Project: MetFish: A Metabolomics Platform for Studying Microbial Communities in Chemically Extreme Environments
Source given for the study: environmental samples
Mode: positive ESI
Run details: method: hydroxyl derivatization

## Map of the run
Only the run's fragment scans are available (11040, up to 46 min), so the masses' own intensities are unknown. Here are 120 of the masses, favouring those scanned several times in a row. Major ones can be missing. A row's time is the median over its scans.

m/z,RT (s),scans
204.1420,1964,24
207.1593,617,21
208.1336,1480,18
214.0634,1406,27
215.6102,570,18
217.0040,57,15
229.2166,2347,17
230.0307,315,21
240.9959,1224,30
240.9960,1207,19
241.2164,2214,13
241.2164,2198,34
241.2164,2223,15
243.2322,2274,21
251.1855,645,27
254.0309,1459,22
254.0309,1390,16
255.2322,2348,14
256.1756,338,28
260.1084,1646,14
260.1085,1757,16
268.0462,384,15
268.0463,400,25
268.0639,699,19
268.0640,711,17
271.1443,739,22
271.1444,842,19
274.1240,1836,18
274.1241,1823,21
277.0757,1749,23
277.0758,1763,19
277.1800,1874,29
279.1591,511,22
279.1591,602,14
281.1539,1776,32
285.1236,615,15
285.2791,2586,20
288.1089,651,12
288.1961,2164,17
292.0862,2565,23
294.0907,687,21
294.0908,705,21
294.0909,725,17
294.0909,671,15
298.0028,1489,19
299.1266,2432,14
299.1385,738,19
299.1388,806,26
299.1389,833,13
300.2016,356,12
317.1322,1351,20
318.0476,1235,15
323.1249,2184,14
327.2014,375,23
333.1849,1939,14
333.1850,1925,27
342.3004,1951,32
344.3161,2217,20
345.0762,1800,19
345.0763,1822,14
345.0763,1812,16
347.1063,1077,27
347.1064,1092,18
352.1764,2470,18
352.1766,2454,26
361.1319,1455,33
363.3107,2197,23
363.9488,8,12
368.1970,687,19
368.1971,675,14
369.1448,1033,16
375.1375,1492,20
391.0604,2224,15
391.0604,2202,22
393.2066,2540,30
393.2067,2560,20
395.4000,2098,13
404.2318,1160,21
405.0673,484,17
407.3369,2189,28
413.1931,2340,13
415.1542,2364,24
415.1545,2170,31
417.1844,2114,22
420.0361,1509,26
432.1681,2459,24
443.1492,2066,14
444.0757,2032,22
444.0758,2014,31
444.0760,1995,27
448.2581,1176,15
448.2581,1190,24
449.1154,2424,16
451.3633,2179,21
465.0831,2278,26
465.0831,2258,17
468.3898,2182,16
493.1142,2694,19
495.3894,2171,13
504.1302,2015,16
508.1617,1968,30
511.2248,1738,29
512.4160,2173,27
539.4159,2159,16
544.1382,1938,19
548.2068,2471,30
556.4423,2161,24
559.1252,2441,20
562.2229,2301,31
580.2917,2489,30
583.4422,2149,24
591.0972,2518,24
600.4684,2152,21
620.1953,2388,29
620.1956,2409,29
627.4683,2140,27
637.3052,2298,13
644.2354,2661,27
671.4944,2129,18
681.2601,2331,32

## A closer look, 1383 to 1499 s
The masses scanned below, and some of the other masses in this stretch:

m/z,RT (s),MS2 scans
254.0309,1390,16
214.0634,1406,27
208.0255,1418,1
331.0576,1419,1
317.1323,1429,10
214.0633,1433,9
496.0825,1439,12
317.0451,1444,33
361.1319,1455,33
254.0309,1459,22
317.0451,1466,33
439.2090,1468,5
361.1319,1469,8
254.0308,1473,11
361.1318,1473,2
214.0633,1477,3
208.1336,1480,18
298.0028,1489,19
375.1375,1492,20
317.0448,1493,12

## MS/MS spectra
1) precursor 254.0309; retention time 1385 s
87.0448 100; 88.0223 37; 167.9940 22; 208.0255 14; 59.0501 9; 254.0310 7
C11H12NO2S2+; most likely C11H11NO2S2 as [M+H]+. No structure assigned. Estimated probability 0.96. Likely class: Benzothiazoles.
Peak assignments: 59.0501 C3H7O+; 87.0448 C4H7O2+; 88.0223 C3H6NS+; 167.9940 C7H6NS2+; 208.0255 C10H10NS2+; 254.0310 C11H12NO2S2+ (precursor)
Candidates for C11H11NO2S2 [M+H]+, with the chance of each: 4-(1,3-benzothiazol-2-ylsulfanyl)butanoic acid, O=C(O)CCCSc1nc2ccccc2s1: 8%; O=COCCCSc1nc2ccccc2s1 (in silico): 4%; not listed: 88%

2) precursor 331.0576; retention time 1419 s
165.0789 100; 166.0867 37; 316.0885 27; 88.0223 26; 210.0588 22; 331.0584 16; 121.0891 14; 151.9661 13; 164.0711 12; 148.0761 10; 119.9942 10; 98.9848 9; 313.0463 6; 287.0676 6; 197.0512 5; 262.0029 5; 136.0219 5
Ion formula probably C16H15N2O2S2+. Estimated probability 0.51.
Peak assignments: 88.0223 C3H6NS+; 119.9942 C3H6NS2+; 136.0219 C7H6NS+; 148.0761 C9H10NO+; 164.0711 C9H10NO2+; 210.0588 C10H12NO2S+; 262.0029 C12H8NO2S2+; 287.0676 C15H15N2S2+; 313.0463 C16H13N2OS2+; 331.0584 C16H15N2O2S2+ (precursor)

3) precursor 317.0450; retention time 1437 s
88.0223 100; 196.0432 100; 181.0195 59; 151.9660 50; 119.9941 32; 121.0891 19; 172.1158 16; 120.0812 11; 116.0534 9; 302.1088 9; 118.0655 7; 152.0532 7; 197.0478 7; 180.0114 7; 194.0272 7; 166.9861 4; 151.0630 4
Tentative formulas, best first: C11H13N2O7S+, score 0.24.

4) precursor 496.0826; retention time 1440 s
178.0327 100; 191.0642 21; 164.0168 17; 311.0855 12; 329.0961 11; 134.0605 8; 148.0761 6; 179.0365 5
Tentative formulas, best first: C28H18NO6S+, score 0.09.

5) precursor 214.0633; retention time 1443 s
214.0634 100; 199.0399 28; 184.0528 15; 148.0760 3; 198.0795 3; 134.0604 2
Ion formula probably C10H13ClNO2+. Estimated probability 0.58.
Peak assignments: 134.0604 C8H8NO+; 148.0760 C9H10NO+; 184.0528 C9H11ClNO+; 214.0634 C10H13ClNO2+ (precursor)
Candidates for C10H12ClNO2 [M+H]+, with the chance of each: CN(C)c1ccc(C(=O)OCCl)cc1 (in silico): 11%; not listed: 89%

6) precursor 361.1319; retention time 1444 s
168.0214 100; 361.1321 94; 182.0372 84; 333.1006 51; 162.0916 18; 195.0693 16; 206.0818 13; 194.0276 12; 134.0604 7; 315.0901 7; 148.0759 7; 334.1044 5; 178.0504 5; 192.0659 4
C19H22ClN2O3+; most likely C19H21ClN2O3 as [M+H]+. No structure assigned. Estimated probability 0.93. Likely class: Benzene and substituted derivatives.
Peak assignments: 134.0604 C8H8NO+; 148.0759 C9H10NO+; 162.0916 C10H12NO+; 168.0214 C8H7ClNO+; 178.0504 C9H8NO3+; 182.0372 C9H9ClNO+; 192.0659 C10H10NO3+; 195.0693 C10H12ClN2+; 206.0818 C11H12NO3+; 315.0901 C17H16ClN2O2+; 333.1006 C17H18ClN2O3+; 361.1321 C19H22ClN2O3+ (precursor)
Candidates for C19H21ClN2O3 [M+H]+, with the chance of each: CCOC(=O)c1ccc(N(C)C(=O)c2ccc(N(C)C)c(Cl)c2)cc1 (in silico): 16%; not listed: 84%

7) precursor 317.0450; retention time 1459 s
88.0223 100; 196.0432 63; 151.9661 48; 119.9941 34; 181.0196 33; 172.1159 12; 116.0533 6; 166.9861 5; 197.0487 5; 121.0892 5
Tentative formulas, best first: C11H13N2O7S+, score 0.27.

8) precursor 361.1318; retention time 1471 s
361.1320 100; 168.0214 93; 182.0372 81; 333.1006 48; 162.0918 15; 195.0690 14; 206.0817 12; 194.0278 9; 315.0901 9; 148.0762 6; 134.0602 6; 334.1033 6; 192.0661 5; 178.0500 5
C19H22ClN2O3+; most likely C19H21ClN2O3 as [M+H]+. No structure assigned. Estimated probability 0.93. Likely class: Benzene and substituted derivatives.
Peak assignments: 134.0602 C8H8NO+; 148.0762 C9H10NO+; 162.0918 C10H12NO+; 168.0214 C8H7ClNO+; 178.0500 C9H8NO3+; 182.0372 C9H9ClNO+; 192.0661 C10H10NO3+; 195.0690 C10H12ClN2+; 206.0817 C11H12NO3+; 315.0901 C17H16ClN2O2+; 333.1006 C17H18ClN2O3+; 361.1320 C19H22ClN2O3+ (precursor)
Candidates for C19H21ClN2O3 [M+H]+, with the chance of each: CCOC(=O)c1ccc(N(C)C(=O)c2ccc(N(C)C)c(Cl)c2)cc1 (in silico): 16%; not listed: 84%

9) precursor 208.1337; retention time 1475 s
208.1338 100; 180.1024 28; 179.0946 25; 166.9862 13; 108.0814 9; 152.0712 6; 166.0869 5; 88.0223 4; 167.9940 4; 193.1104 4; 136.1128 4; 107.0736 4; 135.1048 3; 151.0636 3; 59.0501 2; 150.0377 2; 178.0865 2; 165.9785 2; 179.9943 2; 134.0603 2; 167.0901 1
Ion formula C12H18NO2+; adduct and structure open. Estimated probability 0.99. Likely class: Benzene and substituted derivatives.
Peak assignments: 59.0501 C3H7O+; 108.0814 C7H10N+; 134.0603 C8H8NO+; 136.1128 C9H14N+; 152.0712 C8H10NO2+; 166.0869 C9H12NO2+; 178.0865 C10H12NO2+; 180.1024 C10H14NO2+; 208.1338 C12H18NO2+ (precursor)

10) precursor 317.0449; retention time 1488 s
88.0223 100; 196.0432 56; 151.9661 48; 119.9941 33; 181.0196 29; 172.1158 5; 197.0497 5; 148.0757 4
Tentative formulas, best first: C11H13N2O7S+, score 0.28.

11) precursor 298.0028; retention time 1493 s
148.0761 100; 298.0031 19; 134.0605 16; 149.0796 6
Level 4: C10H11BrF3NO | [M+H]+.

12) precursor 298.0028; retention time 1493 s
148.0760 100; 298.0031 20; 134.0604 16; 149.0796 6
Level 4: C10H11BrF3NO | [M+H]+.

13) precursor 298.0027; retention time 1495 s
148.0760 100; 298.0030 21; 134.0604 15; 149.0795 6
C10H12BrF3NO+ fits the precursor's mass; [M+H]+ of C10H11BrF3NO. Structure not assigned.

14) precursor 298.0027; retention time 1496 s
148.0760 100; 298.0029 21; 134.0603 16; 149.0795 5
Best formula C10H11BrF3NO as [M+H]+; not identified further.

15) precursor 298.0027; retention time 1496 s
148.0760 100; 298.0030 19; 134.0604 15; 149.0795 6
Formula C10H11BrF3NO ([M+H]+), rings plus double bonds: 4. No structure assigned.

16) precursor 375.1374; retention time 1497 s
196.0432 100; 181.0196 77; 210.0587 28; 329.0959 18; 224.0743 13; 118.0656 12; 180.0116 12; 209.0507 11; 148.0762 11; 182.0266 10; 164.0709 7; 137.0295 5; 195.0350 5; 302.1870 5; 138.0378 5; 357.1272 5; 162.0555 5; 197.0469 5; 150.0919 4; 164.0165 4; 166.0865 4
C19H23N2O4S+; most likely C19H22N2O4S as [M+H]+. No structure assigned. Estimated probability 0.84.
Peak assignments: 118.0656 C8H8N+; 138.0378 C7H8NS+; 148.0762 C9H10NO+; 150.0919 C9H12NO+; 162.0555 C9H8NO2+; 164.0165 C8H6NOS+; 164.0709 C9H10NO2+; 166.0865 C9H12NO2+; 180.0116 C8H6NO2S+; 196.0432 C9H10NO2S+; 210.0587 C10H12NO2S+; 329.0959 C17H17N2O3S+; 357.1272 C19H21N2O3S+

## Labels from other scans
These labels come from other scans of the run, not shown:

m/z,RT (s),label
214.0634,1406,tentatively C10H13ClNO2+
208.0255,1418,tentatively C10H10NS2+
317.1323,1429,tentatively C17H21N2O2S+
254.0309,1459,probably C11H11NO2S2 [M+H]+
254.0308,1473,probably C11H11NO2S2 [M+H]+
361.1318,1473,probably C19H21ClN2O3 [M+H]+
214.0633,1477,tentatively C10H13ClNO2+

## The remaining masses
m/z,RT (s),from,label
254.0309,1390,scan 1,probably C11H11NO2S2 [M+H]+
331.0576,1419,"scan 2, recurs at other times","tentatively C16H15N2O2S2+ (perhaps background, or a peak's tail)"
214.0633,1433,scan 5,tentatively C10H13ClNO2+
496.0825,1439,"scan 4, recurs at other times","not assigned (perhaps background, or a peak's tail)"
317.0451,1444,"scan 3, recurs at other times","not assigned (perhaps background, or a peak's tail)"
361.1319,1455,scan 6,probably C19H21ClN2O3 [M+H]+
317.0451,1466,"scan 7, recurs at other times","not assigned (perhaps background, or a peak's tail)"
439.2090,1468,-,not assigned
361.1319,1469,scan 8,probably C19H21ClN2O3 [M+H]+
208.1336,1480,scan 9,C12H18NO2+
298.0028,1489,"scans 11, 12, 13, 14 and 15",probably C10H11BrF3NO [M+H]+
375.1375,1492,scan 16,probably C19H22N2O4S [M+H]+
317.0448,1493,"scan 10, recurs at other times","not assigned (perhaps background, or a peak's tail)"